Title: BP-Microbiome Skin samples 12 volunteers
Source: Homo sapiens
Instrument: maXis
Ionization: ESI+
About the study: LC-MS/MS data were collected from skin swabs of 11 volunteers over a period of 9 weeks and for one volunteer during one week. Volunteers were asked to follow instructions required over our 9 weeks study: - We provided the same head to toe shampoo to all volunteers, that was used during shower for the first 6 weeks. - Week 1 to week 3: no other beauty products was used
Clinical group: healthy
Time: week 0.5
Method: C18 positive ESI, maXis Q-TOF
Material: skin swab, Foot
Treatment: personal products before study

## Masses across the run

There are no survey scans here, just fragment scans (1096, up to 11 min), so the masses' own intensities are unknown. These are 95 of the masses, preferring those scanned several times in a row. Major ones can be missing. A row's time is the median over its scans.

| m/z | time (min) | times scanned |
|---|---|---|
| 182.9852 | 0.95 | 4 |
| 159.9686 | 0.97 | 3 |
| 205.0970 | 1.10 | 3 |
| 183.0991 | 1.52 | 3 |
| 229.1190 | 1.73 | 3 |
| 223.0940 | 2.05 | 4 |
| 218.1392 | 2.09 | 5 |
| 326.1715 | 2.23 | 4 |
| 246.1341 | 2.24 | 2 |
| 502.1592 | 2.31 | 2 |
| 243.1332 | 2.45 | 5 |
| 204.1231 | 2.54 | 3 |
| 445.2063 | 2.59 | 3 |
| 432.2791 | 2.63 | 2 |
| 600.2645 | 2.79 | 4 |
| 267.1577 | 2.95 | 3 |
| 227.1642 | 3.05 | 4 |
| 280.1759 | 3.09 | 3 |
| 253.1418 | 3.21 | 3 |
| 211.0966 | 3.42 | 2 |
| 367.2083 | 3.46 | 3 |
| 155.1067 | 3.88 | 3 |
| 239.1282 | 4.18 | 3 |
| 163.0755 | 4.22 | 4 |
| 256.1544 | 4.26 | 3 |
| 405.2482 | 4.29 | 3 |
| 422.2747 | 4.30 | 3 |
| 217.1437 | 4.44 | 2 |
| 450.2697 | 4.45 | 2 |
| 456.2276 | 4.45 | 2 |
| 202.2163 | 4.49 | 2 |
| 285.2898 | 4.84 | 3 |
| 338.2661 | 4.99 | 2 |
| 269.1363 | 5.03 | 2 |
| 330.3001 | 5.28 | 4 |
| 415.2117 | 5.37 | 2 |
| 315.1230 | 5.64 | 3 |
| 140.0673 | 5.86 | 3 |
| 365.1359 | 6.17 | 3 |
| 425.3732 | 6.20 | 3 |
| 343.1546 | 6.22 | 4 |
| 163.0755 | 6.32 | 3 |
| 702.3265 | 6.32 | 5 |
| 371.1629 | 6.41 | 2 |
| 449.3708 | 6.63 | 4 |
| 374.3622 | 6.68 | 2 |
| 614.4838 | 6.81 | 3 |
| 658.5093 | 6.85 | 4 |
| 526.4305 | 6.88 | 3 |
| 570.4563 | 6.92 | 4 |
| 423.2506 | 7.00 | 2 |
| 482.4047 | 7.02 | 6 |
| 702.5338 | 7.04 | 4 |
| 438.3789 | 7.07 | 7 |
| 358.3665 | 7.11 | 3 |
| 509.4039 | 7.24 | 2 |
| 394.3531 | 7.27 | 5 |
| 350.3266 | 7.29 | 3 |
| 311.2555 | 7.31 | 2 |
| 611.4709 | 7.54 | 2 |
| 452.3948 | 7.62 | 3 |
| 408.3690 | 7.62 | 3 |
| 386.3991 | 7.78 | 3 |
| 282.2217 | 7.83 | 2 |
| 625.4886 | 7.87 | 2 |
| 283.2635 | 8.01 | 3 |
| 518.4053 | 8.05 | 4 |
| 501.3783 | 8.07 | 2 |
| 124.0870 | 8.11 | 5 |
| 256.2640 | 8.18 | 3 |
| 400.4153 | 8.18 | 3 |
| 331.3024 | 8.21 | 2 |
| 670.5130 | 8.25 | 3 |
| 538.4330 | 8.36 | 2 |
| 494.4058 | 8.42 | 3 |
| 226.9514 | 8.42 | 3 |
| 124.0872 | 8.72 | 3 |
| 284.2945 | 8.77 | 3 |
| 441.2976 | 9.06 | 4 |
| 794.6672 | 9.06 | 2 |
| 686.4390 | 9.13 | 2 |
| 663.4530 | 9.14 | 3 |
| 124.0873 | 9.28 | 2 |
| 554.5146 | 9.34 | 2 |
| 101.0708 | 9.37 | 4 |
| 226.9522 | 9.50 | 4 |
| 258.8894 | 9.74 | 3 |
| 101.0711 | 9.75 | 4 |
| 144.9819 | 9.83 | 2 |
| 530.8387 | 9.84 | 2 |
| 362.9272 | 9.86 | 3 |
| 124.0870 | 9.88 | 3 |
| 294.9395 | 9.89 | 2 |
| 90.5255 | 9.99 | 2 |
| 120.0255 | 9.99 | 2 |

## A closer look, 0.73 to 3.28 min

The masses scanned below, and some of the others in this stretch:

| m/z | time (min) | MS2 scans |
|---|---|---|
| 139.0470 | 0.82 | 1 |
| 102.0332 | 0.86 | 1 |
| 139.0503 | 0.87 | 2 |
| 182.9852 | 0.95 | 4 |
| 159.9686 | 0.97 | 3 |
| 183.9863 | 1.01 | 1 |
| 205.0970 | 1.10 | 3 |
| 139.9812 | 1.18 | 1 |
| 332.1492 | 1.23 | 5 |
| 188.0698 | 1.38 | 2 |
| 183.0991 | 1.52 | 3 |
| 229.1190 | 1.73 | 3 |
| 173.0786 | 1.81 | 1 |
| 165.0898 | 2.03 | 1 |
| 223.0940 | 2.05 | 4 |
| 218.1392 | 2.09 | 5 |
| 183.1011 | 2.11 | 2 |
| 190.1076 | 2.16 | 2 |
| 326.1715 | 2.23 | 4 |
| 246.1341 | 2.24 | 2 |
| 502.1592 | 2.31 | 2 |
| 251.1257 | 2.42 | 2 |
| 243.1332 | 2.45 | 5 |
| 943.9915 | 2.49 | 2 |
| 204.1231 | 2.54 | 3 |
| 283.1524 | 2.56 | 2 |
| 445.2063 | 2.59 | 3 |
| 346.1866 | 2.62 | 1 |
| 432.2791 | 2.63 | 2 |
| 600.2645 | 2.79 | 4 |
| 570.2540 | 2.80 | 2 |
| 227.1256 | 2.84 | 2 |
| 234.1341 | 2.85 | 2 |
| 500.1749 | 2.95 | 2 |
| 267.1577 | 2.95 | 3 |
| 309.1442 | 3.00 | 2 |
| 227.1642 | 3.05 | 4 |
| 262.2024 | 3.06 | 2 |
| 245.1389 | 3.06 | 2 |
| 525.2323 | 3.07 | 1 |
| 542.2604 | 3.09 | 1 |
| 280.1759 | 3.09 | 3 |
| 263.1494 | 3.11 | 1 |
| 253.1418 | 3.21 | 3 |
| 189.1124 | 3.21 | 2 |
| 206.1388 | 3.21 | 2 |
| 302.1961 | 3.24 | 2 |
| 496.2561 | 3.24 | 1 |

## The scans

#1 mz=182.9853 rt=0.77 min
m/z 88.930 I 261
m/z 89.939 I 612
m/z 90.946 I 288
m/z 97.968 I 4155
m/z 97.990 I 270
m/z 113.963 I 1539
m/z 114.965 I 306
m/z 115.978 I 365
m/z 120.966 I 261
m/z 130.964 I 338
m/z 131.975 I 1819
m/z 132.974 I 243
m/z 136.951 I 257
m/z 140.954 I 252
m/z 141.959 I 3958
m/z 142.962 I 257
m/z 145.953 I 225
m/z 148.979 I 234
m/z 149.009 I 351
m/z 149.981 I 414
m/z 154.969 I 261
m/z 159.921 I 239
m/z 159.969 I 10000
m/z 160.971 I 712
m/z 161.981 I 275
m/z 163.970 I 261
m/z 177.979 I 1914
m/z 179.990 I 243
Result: Likely inorganic or metal-containing ion. Confidence 0.80.

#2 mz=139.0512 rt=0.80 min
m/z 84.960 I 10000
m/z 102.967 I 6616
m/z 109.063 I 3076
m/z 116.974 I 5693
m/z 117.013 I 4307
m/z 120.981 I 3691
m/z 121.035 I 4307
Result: Composition C6H7N2O2+; not identified further. This scan alone may not settle the call. Some main peaks are unassigned, so the spectrum may be mixed.

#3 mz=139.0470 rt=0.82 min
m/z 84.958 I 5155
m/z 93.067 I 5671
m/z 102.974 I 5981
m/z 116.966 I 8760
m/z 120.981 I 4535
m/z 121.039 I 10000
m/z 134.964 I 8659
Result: Likely inorganic or metal-containing ion. This scan alone may not settle the call. Confidence 0.71.

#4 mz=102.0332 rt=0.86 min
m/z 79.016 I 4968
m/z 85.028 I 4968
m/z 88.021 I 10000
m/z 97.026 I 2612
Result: Tentative composition C7H4N+. May be an in-source fragment. Some main peaks are unassigned, so the spectrum may be mixed.

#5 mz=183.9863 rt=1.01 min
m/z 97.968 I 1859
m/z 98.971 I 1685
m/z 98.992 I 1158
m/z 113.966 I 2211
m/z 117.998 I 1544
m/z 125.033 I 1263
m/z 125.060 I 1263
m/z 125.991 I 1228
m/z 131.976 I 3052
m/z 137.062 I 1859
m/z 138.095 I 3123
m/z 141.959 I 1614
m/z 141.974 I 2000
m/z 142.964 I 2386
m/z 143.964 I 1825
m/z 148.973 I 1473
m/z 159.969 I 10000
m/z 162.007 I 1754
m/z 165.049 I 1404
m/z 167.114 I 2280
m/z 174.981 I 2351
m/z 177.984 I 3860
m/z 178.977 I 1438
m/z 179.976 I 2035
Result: Likely inorganic or metal-containing ion. This scan alone may not settle the call. Confidence 0.75.

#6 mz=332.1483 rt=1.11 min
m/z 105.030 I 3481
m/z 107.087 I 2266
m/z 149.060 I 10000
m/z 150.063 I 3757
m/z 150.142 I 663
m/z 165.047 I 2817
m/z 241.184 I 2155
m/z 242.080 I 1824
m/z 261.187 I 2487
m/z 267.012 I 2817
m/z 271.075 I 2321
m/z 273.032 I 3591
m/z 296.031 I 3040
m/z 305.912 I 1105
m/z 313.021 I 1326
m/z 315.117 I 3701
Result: Tentative composition C18H22NO5+. This scan alone may not settle the call. Some main peaks are unassigned, so the spectrum may be mixed.

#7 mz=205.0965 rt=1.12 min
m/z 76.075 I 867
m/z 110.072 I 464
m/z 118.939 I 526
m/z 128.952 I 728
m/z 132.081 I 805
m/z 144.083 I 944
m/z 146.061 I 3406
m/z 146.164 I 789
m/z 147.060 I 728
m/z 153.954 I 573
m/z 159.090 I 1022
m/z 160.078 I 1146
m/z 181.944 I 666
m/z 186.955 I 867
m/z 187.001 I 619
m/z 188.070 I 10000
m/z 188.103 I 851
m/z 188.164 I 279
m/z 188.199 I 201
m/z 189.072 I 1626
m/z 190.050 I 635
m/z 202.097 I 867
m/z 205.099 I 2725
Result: [M+H]+ of C11H12N2O2, probably Tryptophan, NC(Cc1c[nH]c2ccccc12)C(=O)O. Confidence 0.87. Class: Indoles and derivatives. This scan alone may not settle the call.
Assigned peaks: 132.081 C9H10N+ (*Cc1c[nH]c2ccccc12); 146.061 C9H8NO+ (loss of C2H5NO); 188.070 C11H10NO2+ (loss of NH3); 205.099 C11H13N2O2+ precursor
Chance of each structure for C11H12N2O2 [M+H]+: Tryptophan, NC(Cc1c[nH]c2ccccc12)C(=O)O 87%; other 13%

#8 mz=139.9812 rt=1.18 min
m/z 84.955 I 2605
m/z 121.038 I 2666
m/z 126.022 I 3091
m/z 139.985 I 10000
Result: Likely inorganic or metal-containing ion. This scan alone may not settle the call. Confidence 0.77.

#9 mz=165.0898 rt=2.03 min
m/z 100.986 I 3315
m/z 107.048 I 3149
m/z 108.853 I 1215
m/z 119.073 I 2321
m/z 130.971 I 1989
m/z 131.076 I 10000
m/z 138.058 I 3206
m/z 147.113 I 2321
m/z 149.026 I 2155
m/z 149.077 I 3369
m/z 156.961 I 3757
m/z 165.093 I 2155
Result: Tentative composition C10H13O2+. This ion alone may not settle the call. Some main peaks are unassigned, so the spectrum may be mixed.

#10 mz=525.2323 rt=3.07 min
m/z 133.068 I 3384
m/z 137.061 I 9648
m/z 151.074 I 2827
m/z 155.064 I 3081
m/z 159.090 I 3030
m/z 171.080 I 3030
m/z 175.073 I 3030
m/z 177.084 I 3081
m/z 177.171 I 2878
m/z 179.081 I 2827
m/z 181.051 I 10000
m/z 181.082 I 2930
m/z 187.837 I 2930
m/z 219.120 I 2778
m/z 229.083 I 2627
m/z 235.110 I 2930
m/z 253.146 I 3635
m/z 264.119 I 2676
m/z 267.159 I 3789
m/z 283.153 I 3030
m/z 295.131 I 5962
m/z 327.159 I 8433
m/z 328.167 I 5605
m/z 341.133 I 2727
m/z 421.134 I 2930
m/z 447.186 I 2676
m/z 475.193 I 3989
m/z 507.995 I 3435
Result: Tentative composition C26H37O11+. This scan alone may not settle the call.

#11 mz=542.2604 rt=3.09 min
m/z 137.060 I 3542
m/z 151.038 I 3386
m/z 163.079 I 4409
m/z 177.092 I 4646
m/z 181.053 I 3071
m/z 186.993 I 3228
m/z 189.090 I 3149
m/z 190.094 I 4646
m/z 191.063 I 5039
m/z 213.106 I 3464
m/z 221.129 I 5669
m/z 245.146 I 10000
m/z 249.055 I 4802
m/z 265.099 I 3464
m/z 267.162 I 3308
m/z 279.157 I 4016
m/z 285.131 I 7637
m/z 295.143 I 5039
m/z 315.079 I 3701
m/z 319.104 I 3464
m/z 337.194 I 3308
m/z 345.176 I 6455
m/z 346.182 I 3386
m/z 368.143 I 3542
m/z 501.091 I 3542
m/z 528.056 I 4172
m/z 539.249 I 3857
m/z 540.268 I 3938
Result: Composition C26H40NO11+; not identified further. This scan alone may not settle the call. Confidence 0.96.
Assigned peaks: 137.060 C8H9O2+; 151.038 C8H7O3+; 177.092 C11H13O2+; 189.090 C12H13O2+; 249.055 C16H9O3+; 265.099 C21H13+; 279.157 C16H23O4+; 285.131 C14H21O6+; 319.104 C13H19O9+; 345.176 C13H29O10+; 346.182 C23H24NO2+

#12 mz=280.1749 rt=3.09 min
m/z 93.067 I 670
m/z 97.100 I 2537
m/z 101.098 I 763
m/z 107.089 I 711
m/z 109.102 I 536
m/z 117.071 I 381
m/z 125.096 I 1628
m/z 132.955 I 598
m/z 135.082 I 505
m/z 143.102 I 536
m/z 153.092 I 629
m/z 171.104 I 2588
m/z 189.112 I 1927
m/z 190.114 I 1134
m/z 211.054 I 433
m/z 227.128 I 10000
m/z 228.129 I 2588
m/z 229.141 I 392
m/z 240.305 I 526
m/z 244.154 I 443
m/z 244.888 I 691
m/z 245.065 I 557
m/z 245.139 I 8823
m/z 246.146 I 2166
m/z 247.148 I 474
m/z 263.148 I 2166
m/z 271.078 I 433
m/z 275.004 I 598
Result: Tentatively the lipid MG 9:1;O2 (C12H22O6, [M+NH4]+). Confidence 0.53.
Assigned peaks: 109.102 C8H13+; 125.096 C8H13O+; 153.092 C9H13O2+; 189.112 C9H17O4+ (loss of C3H9NO2); 227.128 C12H19O4+ (loss of 2 H2O + NH3); 244.154 C12H22NO4+ (loss of 2 H2O); 245.139 C12H21O5+ (loss of H2O + NH3); 263.148 C12H23O6+ (loss of NH3)

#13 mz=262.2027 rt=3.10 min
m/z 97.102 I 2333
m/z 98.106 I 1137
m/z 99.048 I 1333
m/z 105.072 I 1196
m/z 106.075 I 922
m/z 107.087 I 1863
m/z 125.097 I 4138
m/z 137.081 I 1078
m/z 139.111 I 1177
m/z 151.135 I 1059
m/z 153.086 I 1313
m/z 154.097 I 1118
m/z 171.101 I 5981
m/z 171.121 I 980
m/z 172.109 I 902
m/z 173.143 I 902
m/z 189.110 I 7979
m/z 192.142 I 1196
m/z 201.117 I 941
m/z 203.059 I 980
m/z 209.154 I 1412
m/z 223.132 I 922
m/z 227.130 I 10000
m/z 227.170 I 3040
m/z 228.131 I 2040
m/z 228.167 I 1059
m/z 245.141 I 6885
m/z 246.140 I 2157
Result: Tentative composition C13H28NO4+. This scan alone may not settle the call. Some main peaks are unassigned, so the spectrum may be mixed.

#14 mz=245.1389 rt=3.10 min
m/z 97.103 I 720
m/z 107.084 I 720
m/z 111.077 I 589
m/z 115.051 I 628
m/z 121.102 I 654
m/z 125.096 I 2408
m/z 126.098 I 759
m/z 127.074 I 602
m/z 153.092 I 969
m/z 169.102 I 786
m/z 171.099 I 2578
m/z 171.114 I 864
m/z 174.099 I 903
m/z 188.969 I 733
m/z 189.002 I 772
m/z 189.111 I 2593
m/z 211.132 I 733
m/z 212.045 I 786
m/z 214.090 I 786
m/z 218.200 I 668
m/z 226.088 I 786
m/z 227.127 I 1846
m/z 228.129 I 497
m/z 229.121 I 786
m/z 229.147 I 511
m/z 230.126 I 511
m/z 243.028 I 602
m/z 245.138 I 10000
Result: Tentative composition C12H21O5+.

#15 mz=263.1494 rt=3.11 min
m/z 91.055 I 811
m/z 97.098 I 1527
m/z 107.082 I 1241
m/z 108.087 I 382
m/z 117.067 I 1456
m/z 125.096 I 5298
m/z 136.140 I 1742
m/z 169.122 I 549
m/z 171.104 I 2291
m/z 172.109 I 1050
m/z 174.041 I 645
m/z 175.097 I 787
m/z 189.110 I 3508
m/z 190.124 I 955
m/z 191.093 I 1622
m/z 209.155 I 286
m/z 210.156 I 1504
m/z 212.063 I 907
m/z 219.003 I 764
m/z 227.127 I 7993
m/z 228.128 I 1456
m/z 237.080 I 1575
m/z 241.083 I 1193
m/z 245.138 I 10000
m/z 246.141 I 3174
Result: Comes out with scan 12, and together they fit one molecule, C12H22O6, as [M+NH4]+ there and [M+H]+ here. Probably MG 9:1;O2, C12H22O6, as [M+H]+. This scan alone may not settle the call. Confidence 0.74.
Assigned peaks: 91.055 C7H7+; 125.096 C8H13O+; 169.122 C10H17O2+ (loss of C2H6O4); 175.097 C8H15O4+ (loss of C4H8O2); 189.110 C9H17O4+ (loss of C3H6O2); 227.127 C12H19O4+ (loss of 2 H2O); 245.138 C12H21O5+ (loss of H2O)

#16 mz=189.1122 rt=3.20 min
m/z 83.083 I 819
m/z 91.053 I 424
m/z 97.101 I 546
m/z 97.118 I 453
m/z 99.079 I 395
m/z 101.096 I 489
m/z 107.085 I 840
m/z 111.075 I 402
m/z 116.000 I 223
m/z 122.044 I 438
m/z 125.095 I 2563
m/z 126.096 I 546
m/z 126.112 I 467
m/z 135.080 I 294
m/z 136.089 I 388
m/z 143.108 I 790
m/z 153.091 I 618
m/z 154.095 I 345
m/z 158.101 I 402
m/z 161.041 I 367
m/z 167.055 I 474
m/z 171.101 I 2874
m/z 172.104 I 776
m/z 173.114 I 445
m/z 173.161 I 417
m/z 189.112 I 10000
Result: [M+H]+ of C9H16O4; best candidate, uncertain: Azelaic acid, O=C(O)CCCCCCCC(=O)O. Confidence 0.65. Class: Fatty Acyls.
Assigned peaks: 91.053 C7H7+; 97.101 C7H13+ (loss of C2H4O4); 99.079 C6H11O+ (loss of C3H6O3); 101.096 C6H13O+ (loss of C3H4O3); 107.085 C8H11+; 125.095 C8H13O+ (loss of CH2O2 + H2O); 135.080 C9H11O+ (loss of 3 H2O); 153.091 C9H13O2+ (loss of 2 H2O); 171.101 C9H15O3+ (loss of H2O); 189.112 C9H17O4+ precursor
Chance of each structure for C9H16O4 [M+H]+: Azelaic acid, O=C(O)CCCCCCCC(=O)O 65%; other 35%

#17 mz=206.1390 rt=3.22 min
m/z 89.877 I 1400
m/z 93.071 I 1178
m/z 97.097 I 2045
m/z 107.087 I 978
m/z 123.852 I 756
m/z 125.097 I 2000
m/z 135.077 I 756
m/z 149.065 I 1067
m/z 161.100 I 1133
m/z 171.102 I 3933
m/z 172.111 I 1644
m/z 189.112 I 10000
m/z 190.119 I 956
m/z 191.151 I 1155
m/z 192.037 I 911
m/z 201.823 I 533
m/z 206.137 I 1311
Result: Comes out with scan 16, and the two masses fit one molecule, C9H16O4, as [M+H]+ there and [M+NH4]+ here. [M+NH4]+ of C9H16O4, probably Azelaic acid, O=C(O)CCCCCCCC(=O)O. Confidence 0.80. Class: Fatty Acyls. This scan alone may not settle the call.
Assigned peaks: 93.071 C7H9+; 125.097 C8H13O+; 171.102 C9H15O3+ (loss of H2O + NH3); 189.112 C9H17O4+ (loss of NH3); 206.137 C9H20NO4+ precursor
Chance of each structure for C9H16O4 [M+NH4]+: Azelaic acid, O=C(O)CCCCCCCC(=O)O 80%; other 20%

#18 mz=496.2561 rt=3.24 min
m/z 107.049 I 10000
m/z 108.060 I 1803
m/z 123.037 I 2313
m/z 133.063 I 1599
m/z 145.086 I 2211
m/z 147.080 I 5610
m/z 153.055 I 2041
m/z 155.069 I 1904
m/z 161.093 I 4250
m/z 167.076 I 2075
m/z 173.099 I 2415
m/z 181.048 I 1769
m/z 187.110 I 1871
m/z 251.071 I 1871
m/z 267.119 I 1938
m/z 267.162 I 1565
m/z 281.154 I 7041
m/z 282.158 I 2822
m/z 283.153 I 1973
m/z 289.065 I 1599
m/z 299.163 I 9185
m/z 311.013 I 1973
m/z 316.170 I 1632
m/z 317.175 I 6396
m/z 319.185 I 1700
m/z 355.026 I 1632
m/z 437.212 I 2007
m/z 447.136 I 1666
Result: Ion C25H38NO9+, likely [M+NH4]+ of C25H34O9; structure open. This scan alone may not settle the call. Confidence 0.82.
Assigned peaks: 107.049 C7H7O+; 133.063 C9H9O+; 145.086 C7H13O3+; 147.080 C10H11O+; 153.055 C8H9O3+; 187.110 C13H15O+; 251.071 C16H11O3+; 283.153 C15H23O5+; 299.163 C19H23O3+; 316.170 C22H22NO+; 317.175 C19H25O4+
Chance of each structure for C25H34O9 [M+NH4]+: OCC1OC(OC(CCc2ccc(O)cc2)CC(O)CCc2ccc(O)cc2)C(O)C(O)C1O 16%; OCC1OC(OC(CCc2ccc(O)cc2)C(O)CCCc2ccc(O)cc2)C(O)C(O)C1O 14%; OCC1OC(OC(CCCCc2ccc(O)c(O)c2)CCc2ccc(O)cc2)C(O)C(O)C1O 14%; other 56%

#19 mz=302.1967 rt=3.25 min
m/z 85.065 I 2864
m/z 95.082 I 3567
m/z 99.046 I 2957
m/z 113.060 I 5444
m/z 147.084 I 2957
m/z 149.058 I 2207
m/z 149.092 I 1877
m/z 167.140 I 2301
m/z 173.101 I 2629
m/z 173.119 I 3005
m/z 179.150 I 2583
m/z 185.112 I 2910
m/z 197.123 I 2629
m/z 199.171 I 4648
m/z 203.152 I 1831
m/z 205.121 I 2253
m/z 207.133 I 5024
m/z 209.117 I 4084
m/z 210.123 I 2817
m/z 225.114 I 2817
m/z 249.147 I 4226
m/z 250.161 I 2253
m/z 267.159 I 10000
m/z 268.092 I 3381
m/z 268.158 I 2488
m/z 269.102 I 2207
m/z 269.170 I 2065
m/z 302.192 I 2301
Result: Tentative composition C15H28NO5+.

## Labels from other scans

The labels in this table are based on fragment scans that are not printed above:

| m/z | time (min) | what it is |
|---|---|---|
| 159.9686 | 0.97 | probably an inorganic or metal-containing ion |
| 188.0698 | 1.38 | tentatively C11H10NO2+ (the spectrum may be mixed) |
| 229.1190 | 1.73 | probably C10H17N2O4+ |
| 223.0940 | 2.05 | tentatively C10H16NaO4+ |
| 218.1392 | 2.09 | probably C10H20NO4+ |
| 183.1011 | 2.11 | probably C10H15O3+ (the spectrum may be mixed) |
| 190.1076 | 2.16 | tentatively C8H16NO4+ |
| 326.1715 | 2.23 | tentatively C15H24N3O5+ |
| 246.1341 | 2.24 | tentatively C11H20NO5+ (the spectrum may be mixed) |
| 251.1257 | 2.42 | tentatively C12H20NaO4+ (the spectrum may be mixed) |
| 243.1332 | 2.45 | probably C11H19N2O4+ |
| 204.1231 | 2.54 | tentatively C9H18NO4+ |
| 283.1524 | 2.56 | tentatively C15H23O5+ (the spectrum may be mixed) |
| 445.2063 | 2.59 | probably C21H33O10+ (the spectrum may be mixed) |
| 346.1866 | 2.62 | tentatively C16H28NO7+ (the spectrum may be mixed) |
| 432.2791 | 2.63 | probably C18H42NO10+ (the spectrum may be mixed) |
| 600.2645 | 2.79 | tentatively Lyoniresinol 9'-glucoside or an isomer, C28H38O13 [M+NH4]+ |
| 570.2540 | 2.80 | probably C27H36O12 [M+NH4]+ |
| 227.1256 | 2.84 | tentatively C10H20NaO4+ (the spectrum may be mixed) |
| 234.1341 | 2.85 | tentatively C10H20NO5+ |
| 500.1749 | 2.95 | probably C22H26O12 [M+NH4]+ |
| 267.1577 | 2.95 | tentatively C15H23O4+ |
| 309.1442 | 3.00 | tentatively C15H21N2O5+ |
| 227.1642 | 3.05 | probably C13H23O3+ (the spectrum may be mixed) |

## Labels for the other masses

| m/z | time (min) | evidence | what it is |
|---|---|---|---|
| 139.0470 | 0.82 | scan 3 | probably an inorganic or metal-containing ion |
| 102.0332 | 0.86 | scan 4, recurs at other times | tentatively C7H4N+ (the spectrum may be mixed) (perhaps background, or a peak's tail) |
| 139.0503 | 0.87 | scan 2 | probably C6H7N2O2+ (the spectrum may be mixed) |
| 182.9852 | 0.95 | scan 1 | probably an inorganic or metal-containing ion |
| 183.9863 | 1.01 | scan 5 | probably an inorganic or metal-containing ion |
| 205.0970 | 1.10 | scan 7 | likely Tryptophan, C11H12N2O2 [M+H]+ |
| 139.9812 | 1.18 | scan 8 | probably an inorganic or metal-containing ion |
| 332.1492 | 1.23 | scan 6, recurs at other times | tentatively C18H22NO5+ (the spectrum may be mixed) (perhaps background, or a peak's tail) |
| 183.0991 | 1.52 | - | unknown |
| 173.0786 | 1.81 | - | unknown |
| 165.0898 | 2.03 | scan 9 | tentatively C10H13O2+ (the spectrum may be mixed) |
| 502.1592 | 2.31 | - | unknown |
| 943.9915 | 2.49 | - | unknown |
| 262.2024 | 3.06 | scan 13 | tentatively C13H28NO4+ (the spectrum may be mixed) |
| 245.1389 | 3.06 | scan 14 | tentatively C12H21O5+ |
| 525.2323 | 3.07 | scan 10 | tentatively C26H37O11+ |
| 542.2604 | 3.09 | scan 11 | probably C26H40NO11+ |
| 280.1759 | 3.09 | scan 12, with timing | probably [M+NH4]+ of the molecule that gives 263.1494 (likely MG 9:1;O2) |
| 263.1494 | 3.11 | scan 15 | likely MG 9:1;O2, C12H22O6 [M+H]+ |
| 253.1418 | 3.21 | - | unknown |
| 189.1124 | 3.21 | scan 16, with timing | probably [M+H]+ of the molecule that gives 206.1388 (likely Azelaic acid) |
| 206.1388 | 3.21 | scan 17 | likely Azelaic acid, C9H16O4 [M+NH4]+ |
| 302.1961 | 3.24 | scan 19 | tentatively C15H28NO5+ |
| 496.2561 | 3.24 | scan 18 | probably C25H34O9 [M+NH4]+ |

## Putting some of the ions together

- At 3.11 min, 2 masses probably come from one molecule, likely MG 9:1;O2 (C12H22O6): 263.1494 [M+H]+ and 280.1759 [M+NH4]+.
- At 3.21 min, 2 masses probably come from one molecule, likely Azelaic acid (C9H16O4): 206.1388 [M+NH4]+ and 189.1124 [M+H]+.